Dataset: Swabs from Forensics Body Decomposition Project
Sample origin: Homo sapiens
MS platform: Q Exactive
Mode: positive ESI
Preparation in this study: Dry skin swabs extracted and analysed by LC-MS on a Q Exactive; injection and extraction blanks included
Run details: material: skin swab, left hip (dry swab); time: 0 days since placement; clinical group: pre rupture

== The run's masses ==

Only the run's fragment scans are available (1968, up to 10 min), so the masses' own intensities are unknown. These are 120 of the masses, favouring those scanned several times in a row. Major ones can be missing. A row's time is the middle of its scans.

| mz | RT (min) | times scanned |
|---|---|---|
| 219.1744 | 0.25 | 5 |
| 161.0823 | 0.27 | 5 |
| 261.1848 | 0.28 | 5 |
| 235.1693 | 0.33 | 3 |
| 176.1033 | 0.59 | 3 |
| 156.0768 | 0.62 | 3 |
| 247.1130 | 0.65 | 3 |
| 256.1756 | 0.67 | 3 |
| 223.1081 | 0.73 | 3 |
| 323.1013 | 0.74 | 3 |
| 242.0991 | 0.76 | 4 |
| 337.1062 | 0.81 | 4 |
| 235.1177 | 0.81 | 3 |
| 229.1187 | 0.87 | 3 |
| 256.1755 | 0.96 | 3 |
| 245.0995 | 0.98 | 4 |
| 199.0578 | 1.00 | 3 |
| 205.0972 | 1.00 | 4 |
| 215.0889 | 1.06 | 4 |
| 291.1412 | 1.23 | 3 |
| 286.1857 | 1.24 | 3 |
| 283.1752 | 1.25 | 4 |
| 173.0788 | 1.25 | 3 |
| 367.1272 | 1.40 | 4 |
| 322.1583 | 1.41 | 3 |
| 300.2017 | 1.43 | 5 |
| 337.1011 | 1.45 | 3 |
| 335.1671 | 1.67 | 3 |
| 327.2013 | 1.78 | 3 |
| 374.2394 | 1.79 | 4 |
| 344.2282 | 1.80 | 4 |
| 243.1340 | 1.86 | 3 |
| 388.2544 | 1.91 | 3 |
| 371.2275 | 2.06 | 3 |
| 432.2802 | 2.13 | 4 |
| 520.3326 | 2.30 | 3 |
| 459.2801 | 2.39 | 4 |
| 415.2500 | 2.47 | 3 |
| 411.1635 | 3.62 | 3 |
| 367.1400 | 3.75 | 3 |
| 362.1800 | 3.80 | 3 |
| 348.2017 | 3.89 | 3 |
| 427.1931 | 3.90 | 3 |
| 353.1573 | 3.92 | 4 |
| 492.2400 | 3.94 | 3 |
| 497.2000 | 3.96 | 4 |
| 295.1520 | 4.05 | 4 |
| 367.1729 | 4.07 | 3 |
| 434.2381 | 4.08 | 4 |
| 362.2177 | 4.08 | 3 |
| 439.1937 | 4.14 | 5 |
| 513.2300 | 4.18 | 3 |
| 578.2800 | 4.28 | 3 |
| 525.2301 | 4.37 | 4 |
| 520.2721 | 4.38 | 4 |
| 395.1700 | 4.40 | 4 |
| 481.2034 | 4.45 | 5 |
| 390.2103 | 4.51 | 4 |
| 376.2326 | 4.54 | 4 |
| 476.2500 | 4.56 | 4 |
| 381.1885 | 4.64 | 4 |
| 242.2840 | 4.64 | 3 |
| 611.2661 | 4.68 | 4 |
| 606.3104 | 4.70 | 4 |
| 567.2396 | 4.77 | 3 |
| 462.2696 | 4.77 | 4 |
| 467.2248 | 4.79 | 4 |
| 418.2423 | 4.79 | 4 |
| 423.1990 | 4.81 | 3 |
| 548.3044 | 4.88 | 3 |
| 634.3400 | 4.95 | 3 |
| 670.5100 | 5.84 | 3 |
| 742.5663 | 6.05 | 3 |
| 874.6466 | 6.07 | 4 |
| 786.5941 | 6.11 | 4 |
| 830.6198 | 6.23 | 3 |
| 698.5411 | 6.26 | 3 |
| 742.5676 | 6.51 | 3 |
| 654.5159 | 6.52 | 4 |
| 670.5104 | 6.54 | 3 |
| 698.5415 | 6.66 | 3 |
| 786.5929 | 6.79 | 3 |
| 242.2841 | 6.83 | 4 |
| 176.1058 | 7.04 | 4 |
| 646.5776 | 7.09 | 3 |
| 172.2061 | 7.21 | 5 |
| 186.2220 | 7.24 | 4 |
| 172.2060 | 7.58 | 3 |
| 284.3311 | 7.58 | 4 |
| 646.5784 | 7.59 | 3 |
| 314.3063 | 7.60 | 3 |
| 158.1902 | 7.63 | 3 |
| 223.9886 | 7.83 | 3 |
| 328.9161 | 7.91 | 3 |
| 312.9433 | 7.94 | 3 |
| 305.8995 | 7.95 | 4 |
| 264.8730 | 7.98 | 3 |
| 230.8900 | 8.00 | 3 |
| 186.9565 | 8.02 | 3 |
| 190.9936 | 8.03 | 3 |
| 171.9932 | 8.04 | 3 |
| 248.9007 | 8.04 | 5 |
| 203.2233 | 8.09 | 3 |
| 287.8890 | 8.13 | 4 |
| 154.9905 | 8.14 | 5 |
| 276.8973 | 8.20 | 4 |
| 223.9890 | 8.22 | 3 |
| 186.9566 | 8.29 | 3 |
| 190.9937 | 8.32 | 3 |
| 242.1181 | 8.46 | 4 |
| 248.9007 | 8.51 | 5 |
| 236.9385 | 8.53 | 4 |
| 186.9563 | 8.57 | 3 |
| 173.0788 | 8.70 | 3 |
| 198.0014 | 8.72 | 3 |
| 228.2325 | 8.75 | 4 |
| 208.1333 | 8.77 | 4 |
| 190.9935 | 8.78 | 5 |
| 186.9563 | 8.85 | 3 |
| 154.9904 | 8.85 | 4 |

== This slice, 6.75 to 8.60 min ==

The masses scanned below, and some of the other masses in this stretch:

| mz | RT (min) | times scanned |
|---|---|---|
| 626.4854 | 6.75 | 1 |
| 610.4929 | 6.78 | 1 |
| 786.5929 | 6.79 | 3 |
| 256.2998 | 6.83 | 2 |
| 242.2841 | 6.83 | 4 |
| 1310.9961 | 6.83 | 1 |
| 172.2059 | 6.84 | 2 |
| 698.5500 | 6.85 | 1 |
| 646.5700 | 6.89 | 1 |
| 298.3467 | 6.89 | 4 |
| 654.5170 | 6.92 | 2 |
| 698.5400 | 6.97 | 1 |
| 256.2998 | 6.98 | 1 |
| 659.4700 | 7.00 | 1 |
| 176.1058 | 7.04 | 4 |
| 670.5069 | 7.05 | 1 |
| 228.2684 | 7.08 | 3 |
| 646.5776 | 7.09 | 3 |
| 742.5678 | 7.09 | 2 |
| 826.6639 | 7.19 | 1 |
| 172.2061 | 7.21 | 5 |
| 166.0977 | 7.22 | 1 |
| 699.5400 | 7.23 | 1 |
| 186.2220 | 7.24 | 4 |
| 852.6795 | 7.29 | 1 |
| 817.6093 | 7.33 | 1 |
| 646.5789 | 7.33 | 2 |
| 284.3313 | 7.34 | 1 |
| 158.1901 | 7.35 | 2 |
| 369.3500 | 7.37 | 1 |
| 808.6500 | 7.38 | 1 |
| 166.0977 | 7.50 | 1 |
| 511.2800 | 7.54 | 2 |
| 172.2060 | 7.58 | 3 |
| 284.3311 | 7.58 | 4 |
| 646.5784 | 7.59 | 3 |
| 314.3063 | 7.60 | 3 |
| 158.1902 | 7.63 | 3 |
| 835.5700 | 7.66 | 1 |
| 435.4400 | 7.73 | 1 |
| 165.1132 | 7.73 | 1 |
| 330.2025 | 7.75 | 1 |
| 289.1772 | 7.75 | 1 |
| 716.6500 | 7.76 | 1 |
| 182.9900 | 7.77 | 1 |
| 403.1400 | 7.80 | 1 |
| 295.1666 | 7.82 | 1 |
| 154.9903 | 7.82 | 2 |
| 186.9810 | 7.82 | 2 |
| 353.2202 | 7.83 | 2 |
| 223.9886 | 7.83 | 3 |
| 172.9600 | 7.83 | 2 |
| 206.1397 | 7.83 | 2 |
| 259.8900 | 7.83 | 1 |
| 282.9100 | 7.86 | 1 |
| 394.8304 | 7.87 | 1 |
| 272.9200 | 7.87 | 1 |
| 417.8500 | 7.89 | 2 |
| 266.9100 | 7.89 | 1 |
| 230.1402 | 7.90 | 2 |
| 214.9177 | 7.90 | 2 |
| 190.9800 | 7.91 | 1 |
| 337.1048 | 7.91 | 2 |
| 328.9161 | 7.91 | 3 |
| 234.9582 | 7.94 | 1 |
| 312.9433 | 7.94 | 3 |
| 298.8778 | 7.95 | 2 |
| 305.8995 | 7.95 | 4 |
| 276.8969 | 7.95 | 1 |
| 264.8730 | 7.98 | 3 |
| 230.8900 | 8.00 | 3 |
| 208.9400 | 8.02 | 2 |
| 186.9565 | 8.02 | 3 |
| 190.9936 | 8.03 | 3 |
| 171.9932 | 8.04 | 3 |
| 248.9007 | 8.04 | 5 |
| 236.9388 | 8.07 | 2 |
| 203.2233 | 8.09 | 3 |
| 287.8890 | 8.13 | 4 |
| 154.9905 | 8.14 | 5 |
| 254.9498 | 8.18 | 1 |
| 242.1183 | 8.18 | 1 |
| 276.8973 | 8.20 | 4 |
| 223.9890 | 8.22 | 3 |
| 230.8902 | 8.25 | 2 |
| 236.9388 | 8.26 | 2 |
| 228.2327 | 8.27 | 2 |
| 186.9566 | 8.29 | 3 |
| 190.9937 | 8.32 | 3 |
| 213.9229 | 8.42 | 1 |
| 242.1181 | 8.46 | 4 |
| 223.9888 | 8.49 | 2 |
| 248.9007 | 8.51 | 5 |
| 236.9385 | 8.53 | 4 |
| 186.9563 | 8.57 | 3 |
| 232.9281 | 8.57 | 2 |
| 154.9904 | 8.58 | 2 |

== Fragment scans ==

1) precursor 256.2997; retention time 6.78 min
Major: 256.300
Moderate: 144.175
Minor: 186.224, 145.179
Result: Composition C17H38N+; not identified further. Confidence 1.00. Likely class: Organonitrogen compounds.
Peak assignments:
144.175 C9H22N+
256.300 C17H38N+ (precursor)

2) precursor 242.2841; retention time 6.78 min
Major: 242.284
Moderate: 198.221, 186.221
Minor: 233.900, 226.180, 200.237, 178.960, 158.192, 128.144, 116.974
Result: Composition C16H36N+; not identified further. Confidence 1.00. Likely class: Organonitrogen compounds.
Peak assignments:
128.144 C8H18N+
186.221 C12H28N+ (loss of C4H8)
198.221 C13H28N+ (loss of C3H8)
200.237 C13H30N+ (loss of C3H6)
242.284 C16H36N+ (precursor)

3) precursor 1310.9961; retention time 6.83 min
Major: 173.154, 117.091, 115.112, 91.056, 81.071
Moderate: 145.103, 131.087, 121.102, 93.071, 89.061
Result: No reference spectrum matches. No formula scored well. Small ions: 131.087 C10H11+, 121.102 C9H13+, 93.071 C7H9+, 89.061 C4H9O2+.

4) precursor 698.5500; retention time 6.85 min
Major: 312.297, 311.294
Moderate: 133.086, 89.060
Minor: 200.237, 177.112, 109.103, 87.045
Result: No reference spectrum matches. Ranked ion formulas (unconfirmed): C40H77NO6P+, score 0.50. Small ions: 89.060 C4H9O2+.

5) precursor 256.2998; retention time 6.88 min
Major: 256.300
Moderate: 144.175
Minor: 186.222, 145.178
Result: Composition C17H38N+; not identified further. Confidence 1.00. Likely class: Organonitrogen compounds.
Peak assignments:
144.175 C9H22N+
186.222 C12H28N+ (loss of C5H10)
256.300 C17H38N+ (precursor)

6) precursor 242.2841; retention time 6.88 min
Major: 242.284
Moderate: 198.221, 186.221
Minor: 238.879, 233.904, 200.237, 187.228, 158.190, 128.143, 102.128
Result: Composition C16H36N+; not identified further. Confidence 0.99. Likely class: Organonitrogen compounds.
Peak assignments:
102.128 C6H16N+
128.143 C8H18N+
158.190 C10H24N+ (loss of C6H12)
186.221 C12H28N+ (loss of C4H8)
198.221 C13H28N+ (loss of C3H8)
200.237 C13H30N+ (loss of C3H6)
242.284 C16H36N+ (precursor)

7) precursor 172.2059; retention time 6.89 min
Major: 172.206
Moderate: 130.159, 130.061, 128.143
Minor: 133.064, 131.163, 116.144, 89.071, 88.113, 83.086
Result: C11H26N+; most likely C11H25N as [M+H]+. No structure assigned. Confidence 0.92. Likely class: Organonitrogen compounds.
Peak assignments:
83.086 C6H11+
88.113 C5H14N+ (loss of C6H12)
116.144 C7H18N+ (loss of C4H8)
128.143 C8H18N+ (loss of C3H8)
130.159 C8H20N+ (loss of C3H6)
172.206 C11H26N+ (precursor)

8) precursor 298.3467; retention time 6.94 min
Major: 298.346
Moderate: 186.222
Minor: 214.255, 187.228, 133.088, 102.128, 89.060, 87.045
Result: Composition C20H44N+; not identified further. Confidence 0.97. Likely class: Organonitrogen compounds.
Peak assignments:
102.128 C6H16N+
186.222 C12H28N+
298.346 C20H44N+ (precursor)

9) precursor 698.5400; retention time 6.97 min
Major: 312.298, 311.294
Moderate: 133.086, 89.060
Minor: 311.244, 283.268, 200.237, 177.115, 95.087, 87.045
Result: Likely CCCCCCCCCCCCCCCCCC(=O)OCCOCCOCCOCCOCCOCCOCCOCCOCCO or a close isomer (C36H72O11, [M+NH4]+). Confidence 0.73. Likely class: Fatty Acyls.
Peak assignments:
89.060 C4H9O2+
200.237 C13H30N+
311.294 C20H39O2+

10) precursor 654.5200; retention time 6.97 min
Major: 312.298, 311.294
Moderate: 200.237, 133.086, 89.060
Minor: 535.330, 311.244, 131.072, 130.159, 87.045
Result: Likely CCCCCCCCCCCCCCCCCC(=O)OCCOCCOCCOCCOCCOCCOCCOCCO or a close isomer (C34H68O10, [M+NH4]+). Confidence 0.73. Likely class: Fatty Acyls.
Peak assignments:
200.237 C13H30N+
311.294 C20H39O2+

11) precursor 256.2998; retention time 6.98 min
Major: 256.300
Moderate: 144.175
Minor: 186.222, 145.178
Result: Composition C17H38N+; not identified further. Confidence 1.00. Likely class: Organonitrogen compounds.
Peak assignments:
144.175 C9H22N+
186.222 C12H28N+ (loss of C5H10)
256.300 C17H38N+ (precursor)

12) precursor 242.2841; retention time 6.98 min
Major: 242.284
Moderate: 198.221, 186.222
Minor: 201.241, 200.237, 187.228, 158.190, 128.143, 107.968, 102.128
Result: Composition C16H36N+; not identified further. Confidence 0.99. Likely class: Organonitrogen compounds.
Peak assignments:
102.128 C6H16N+
128.143 C8H18N+
158.190 C10H24N+ (loss of C6H12)
186.222 C12H28N+ (loss of C4H8)
198.221 C13H28N+ (loss of C3H8)
200.237 C13H30N+ (loss of C3H6)
242.284 C16H36N+ (precursor)

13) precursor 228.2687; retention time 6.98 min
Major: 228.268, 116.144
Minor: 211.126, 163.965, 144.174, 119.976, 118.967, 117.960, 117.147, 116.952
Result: Composition C15H34N+; not identified further. Confidence 1.00. Likely class: Organonitrogen compounds.
Peak assignments:
116.144 C7H18N+
228.268 C15H34N+ (precursor)

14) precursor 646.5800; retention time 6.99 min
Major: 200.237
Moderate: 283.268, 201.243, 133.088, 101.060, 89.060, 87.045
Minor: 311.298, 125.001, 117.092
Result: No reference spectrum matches. Ranked ion formulas (unconfirmed): C41H76NO4+, score 0.24. Small ions: 101.060 C5H9O2+, 89.060 C4H9O2+.

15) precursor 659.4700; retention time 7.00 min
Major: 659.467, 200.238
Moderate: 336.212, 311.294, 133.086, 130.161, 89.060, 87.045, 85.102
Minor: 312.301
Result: Comes out with scan 10, and the two masses fit one molecule, C34H68O10, as [M+NH4]+ there and [M+Na]+ here. The ion is then C34H68NaO10+.
Peak assignments:
311.294 C20H39O2+
659.467 C34H68NaO10+ (precursor)

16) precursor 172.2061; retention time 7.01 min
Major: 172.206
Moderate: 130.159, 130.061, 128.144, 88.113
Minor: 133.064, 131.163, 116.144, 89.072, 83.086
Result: C11H26N+; most likely C11H25N as [M+H]+. No structure assigned. Confidence 0.92. Likely class: Organonitrogen compounds.
Peak assignments:
83.086 C6H11+
88.113 C5H14N+ (loss of C6H12)
116.144 C7H18N+ (loss of C4H8)
128.144 C8H18N+ (loss of C3H8)
130.159 C8H20N+ (loss of C3H6)
172.206 C11H26N+ (precursor)

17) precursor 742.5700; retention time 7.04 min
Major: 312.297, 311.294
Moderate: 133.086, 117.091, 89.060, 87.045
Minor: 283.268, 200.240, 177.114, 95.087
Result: [M+NH4]+ of C38H76O12; a weak lead is CCCCCCCCCCCCCCCCCC(=O)OCCOCCOCCOCCOCCOCCOCCOCCOCCOCCO or something close to it. Confidence 0.67. Likely class: Fatty Acyls.
Peak assignments:
87.045 C4H7O2+
89.060 C4H9O2+
117.091 C6H13O2+
311.294 C20H39O2+

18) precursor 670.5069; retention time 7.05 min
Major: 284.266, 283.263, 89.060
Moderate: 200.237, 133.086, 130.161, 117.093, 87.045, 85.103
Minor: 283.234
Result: Likely CCCCCCCCCCCCCCCC(=O)OCCOCCOCCOCCOCCOCCOCCOCCOCCO or a close isomer (C34H68O11, [M+NH4]+). Confidence 0.72. Likely class: Fatty Acyls.
Peak assignments:
89.060 C4H9O2+
200.237 C13H30N+
283.263 C18H35O2+

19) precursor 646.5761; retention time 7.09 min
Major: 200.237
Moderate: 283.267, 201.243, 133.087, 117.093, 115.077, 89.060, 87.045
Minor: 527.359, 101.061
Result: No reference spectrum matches. Ranked ion formulas (unconfirmed): C41H76NO4+, score 0.60. The first would be C41H72O4 as [M+NH4]+. Assuming C41H76NO4+: assigned ions: 200.237 C13H30N+, 115.077 C6H11O2+, 101.061 C5H9O2+.

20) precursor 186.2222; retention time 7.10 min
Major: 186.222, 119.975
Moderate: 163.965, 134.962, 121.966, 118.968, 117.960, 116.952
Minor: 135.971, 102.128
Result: Ion formula probably C12H28N+. May be an in-source fragment.

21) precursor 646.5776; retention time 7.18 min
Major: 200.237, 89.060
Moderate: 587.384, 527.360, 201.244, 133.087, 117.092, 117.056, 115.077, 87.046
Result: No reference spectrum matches. Ranked ion formulas (unconfirmed): C41H76NO4+, score 0.62. The first would be C41H72O4 as [M+NH4]+. Assuming C41H76NO4+: fragments: 200.237 C13H30N+, 117.092 C6H13O2+.

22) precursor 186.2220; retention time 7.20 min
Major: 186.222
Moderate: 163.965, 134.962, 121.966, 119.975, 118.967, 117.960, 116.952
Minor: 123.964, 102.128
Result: Composition C12H28N+; not identified further. May be an in-source fragment.

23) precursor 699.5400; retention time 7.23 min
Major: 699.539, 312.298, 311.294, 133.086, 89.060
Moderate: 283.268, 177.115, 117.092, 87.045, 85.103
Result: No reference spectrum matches. No formula scored well. Small ions: 117.092 C6H13O2+, 89.060 C4H9O2+.

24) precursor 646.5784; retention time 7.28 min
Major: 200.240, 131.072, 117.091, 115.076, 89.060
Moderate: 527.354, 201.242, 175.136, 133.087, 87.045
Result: Ion formula probably C41H76NO4+.

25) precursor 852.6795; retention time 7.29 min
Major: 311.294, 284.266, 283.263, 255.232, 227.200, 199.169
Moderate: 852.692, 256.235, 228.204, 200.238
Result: C46H94NO12+; most likely C46H90O12 as [M+NH4]+. No structure assigned. Confidence 0.94. Likely class: Glycerolipids.
Peak assignments:
199.169 C12H23O2+
200.238 C13H30N+
227.200 C14H27O2+
255.232 C16H31O2+
283.263 C18H35O2+
311.294 C20H39O2+
Structure candidates for C46H90O12 [M+NH4]+, most likely first:
CCCCCCCCCCCCCCCC(=O)OCCOCCOCCOCCOCCOCCOCCOCCOCCOC(=O)CCCCCCCCCCC: 0.48
CCCCCCCCCCCCCC(=O)OCCOCCOCCOCCOCCOCCOCCOCCOCCOC(=O)CCCCCCCCCCCCC (in silico): 0.06
other: 0.46

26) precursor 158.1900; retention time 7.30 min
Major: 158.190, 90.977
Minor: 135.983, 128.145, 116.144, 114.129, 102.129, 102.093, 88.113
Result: Ion formula probably C10H24N+. The call may need more than this one scan.

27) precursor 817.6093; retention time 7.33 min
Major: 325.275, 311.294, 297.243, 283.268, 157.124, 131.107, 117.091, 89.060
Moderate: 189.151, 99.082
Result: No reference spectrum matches. No formula scored well. Small ions: 89.060 C4H9O2+.

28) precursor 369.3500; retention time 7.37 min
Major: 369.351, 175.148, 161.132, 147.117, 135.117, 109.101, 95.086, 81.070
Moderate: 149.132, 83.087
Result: Composition C27H45+; not identified further. Confidence 1.00. Likely class: Steroids and steroid derivatives.
Peak assignments:
81.070 C6H9+
95.086 C7H11+
109.101 C8H13+
135.117 C10H15+
147.117 C11H15+
149.132 C11H17+
161.132 C12H17+
175.148 C13H19+
369.351 C27H45+ (precursor)

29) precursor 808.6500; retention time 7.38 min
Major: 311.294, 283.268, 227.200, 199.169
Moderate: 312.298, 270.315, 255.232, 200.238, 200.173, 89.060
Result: Ion formula probably C44H90NO11+. Confidence 0.51.
Peak assignments:
199.169 C12H23O2+
200.238 C13H30N+
227.200 C14H27O2+
255.232 C16H31O2+
270.315 C18H40N+
311.294 C20H39O2+

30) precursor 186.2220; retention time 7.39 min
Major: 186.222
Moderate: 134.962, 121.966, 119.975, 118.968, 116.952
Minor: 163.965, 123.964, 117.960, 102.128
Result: Ion formula probably C12H28N+. May be an in-source fragment.

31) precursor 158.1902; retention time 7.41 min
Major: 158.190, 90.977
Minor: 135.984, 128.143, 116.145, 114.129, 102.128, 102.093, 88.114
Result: Ion formula probably C10H24N+. The call may need more than this one scan.

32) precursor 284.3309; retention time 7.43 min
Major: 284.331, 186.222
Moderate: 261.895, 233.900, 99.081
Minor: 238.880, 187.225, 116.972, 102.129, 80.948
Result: Ion formula probably C19H42N+. This scan alone may not settle the call.

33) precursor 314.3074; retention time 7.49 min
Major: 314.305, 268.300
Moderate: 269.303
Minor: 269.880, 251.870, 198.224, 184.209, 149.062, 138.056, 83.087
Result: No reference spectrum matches. Ranked ion formulas (unconfirmed): C19H40NO2+, score 0.48. Small ions: 83.087 C6H11+.

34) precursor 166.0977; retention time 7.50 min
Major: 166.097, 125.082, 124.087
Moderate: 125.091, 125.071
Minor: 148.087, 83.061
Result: C8H12N3O+; most likely C8H11N3O as [M+H]+. No structure assigned. Confidence 0.90.
Peak assignments:
83.061 C4H7N2+ (loss of C4H5NO)
124.087 C6H10N3+ (loss of C2H2O)
125.071 C6H9N2O+ (loss of C2H3N)
166.097 C8H12N3O+ (precursor)
Structure candidates for C8H11N3O [M+H]+, most likely first:
N-(2,5-dimethylpyrimidin-4-yl)acetamide, CC(=O)Nc1nc(C)ncc1C (in silico): 0.09
CC(=O)Nc1cnc(C)nc1C (in silico): 0.04
CC(=O)Nc1nc(C)cnc1C (in silico): 0.04
other: 0.83

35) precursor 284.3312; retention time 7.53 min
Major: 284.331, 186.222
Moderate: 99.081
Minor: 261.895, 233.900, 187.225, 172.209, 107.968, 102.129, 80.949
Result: Ion formula probably C19H42N+. This scan alone may not settle the call. Confidence 0.75.
Peak assignments:
186.222 C12H28N+ (loss of C7H14)
284.331 C19H42N+ (precursor)

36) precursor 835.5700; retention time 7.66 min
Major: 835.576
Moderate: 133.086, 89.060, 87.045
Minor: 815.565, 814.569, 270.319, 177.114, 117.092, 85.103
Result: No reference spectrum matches. No formula scored well. Neutral losses: HF to 815.565. Small ions: 89.060 C4H9O2+.

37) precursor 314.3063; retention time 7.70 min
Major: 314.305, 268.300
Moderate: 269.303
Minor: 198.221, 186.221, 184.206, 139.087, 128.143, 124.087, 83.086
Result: C19H40NO2+; most likely C19H39NO2 as [M+H]+. No structure assigned. Confidence 0.97. Likely class: Carboxylic acids and derivatives.
Peak assignments:
83.086 C6H11+
128.143 C8H18N+
184.206 C12H26N+
186.221 C12H28N+
198.221 C13H28N+
268.300 C18H38N+ (loss of CH2O2)
314.305 C19H40NO2+ (precursor)

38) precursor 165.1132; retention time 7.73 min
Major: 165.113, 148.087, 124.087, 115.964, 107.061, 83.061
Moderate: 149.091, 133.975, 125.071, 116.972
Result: Composition C8H13N4+; not identified further. Confidence 1.00.
Peak assignments:
83.061 C4H7N2+ (loss of C4H6N2)
107.061 C6H7N2+ (loss of C2H6N2)
124.087 C6H10N3+ (loss of C2H3N)
148.087 C8H10N3+ (loss of NH3)
165.113 C8H13N4+ (precursor)

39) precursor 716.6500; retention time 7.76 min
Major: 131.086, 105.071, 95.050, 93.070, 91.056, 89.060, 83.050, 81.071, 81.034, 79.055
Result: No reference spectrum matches. No formula scored well. Small ions: 131.086 C10H11+, 95.050 C6H7O+, 93.070 C7H9+, 89.060 C4H9O2+, 83.050 C5H7O+, 81.034 C5H5O+, 79.055 C6H7+.

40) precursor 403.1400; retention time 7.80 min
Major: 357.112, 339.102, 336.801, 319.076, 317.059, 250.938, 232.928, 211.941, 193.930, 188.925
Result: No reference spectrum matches. No formula scored well.

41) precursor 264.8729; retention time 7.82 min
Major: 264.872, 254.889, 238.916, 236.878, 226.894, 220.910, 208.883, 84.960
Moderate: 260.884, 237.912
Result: Likely inorganic or metal-containing ion. Confidence 0.80.

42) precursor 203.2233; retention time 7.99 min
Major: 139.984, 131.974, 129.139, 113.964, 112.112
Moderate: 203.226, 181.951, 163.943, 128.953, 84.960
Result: [M+H]+ of C10H26N4; best candidate, uncertain: Spermine, NCCCNCCCCNCCCN. Much of the strong signal is not assigned to this ion.

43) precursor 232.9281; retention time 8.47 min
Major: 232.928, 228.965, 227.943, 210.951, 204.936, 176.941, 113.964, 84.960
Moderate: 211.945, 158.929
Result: Likely inorganic or metal-containing ion. Confidence 0.80.

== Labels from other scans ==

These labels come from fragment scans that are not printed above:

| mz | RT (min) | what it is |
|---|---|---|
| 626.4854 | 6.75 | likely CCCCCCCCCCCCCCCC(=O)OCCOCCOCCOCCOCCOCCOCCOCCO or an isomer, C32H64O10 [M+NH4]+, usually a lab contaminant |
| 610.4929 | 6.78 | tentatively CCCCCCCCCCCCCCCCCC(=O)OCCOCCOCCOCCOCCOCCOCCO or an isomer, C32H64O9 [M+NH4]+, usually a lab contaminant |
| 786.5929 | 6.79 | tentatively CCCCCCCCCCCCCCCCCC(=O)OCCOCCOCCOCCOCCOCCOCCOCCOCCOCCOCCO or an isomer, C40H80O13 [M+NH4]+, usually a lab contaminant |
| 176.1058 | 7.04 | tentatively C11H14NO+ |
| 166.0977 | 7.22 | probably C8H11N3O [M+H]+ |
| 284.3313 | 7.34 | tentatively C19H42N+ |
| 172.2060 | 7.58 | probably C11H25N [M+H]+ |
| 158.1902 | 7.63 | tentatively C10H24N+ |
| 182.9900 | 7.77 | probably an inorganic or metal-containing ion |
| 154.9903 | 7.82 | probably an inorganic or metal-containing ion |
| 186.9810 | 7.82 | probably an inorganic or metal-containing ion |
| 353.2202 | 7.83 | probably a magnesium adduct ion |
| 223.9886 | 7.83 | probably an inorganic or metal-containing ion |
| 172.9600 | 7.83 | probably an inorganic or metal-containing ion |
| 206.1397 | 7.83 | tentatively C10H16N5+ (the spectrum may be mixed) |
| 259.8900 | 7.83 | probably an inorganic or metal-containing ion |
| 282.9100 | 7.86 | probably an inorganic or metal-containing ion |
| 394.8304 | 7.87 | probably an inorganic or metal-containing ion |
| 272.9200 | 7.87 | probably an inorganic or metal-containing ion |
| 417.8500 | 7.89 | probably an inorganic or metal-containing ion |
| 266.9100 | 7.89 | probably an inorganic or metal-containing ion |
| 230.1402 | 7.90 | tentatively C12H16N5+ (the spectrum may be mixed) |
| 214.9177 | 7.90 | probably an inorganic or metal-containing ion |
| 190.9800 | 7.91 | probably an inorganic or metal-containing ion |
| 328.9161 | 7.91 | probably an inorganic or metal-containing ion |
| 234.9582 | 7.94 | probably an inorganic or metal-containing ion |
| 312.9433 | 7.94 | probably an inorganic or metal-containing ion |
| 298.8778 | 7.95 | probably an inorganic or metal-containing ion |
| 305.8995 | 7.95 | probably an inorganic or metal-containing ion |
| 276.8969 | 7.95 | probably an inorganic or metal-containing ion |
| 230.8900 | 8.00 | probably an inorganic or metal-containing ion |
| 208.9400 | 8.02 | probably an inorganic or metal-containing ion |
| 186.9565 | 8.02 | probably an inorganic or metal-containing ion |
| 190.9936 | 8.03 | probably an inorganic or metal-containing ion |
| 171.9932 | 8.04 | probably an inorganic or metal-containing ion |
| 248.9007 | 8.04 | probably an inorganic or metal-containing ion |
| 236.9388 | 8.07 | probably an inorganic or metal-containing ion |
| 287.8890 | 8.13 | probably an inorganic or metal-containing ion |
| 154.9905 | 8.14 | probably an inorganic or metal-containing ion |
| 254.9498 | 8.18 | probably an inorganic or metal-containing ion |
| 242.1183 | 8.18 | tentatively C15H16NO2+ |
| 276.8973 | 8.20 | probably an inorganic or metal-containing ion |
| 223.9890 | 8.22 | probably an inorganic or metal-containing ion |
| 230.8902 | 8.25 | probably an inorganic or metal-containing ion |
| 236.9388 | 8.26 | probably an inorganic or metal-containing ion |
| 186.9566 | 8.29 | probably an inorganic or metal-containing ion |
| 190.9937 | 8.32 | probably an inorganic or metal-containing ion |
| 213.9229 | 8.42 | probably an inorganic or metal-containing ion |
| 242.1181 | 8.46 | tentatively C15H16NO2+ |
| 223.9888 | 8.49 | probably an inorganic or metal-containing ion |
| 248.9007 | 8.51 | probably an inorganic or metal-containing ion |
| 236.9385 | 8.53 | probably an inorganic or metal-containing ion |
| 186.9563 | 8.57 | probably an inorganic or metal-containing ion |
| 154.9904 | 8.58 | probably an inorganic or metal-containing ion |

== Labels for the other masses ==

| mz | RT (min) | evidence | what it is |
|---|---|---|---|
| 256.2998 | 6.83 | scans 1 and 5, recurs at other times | C17H38N+ (perhaps background, or a peak's tail) |
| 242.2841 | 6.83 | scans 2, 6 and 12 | C16H36N+ |
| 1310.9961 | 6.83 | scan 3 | unassigned |
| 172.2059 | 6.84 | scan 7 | probably C11H25N [M+H]+ |
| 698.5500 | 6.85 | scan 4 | unassigned |
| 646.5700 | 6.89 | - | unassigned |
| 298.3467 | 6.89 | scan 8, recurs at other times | C20H44N+ (perhaps background, or a peak's tail) |
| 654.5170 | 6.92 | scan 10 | likely CCCCCCCCCCCCCCCCCC(=O)OCCOCCOCCOCCOCCOCCOCCOCCO or an isomer, C34H68O10 [M+NH4]+, usually a lab contaminant |
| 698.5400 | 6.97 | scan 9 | likely CCCCCCCCCCCCCCCCCC(=O)OCCOCCOCCOCCOCCOCCOCCOCCOCCO or an isomer, C36H72O11 [M+NH4]+, usually a lab contaminant |
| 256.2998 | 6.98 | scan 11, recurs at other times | C17H38N+ (perhaps background, or a peak's tail) |
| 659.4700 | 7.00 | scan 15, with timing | probably [M+Na]+ of the molecule that gives 654.5170 (C34H68O10), usually a lab contaminant |
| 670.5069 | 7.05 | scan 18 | likely CCCCCCCCCCCCCCCC(=O)OCCOCCOCCOCCOCCOCCOCCOCCOCCO or an isomer, C34H68O11 [M+NH4]+, usually a lab contaminant |
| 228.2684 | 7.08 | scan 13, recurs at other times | C15H34N+ (perhaps background, or a peak's tail) |
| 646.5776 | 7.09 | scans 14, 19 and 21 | unassigned |
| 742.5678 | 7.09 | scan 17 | tentatively CCCCCCCCCCCCCCCCCC(=O)OCCOCCOCCOCCOCCOCCOCCOCCOCCOCCO or an isomer, C38H76O12 [M+NH4]+, usually a lab contaminant |
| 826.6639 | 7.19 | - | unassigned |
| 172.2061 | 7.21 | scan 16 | probably C11H25N [M+H]+ |
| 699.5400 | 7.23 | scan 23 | unassigned |
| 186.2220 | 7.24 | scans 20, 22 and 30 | tentatively C12H28N+ |
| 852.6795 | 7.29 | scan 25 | probably C46H90O12 [M+NH4]+ |
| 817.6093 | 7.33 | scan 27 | unassigned |
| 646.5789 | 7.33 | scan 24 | tentatively C41H76NO4+ |
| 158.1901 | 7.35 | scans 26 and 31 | tentatively C10H24N+ |
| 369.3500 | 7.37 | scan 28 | C27H45+ |
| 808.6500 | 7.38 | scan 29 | tentatively C44H90NO11+ |
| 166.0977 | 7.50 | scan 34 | probably C8H11N3O [M+H]+ |
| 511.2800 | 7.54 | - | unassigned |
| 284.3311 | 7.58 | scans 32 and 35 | tentatively C19H42N+ |
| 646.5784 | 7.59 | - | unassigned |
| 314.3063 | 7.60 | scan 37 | probably C19H39NO2 [M+H]+ |
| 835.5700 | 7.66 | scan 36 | unassigned |
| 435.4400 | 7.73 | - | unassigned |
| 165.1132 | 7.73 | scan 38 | C8H13N4+ |
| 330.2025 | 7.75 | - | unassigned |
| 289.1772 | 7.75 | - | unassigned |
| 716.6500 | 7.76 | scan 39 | unassigned |
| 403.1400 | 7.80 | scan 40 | unassigned |
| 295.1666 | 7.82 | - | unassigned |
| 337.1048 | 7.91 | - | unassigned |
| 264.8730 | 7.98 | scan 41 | probably an inorganic or metal-containing ion |
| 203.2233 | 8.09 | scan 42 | tentatively Spermine, C10H26N4 [M+H]+ (the spectrum may be mixed) |
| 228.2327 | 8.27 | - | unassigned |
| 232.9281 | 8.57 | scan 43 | probably an inorganic or metal-containing ion |

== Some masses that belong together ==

- At 6.92 min, 2 masses probably come from one molecule, likely CCCCCCCCCCCCCCCCCC(=O)OCCOCCOCCOCCOCCOCCOCCOCCO or an isomer (C34H68O10), usually a lab contaminant: 654.5170 [M+NH4]+ and 659.4700 [M+Na]+.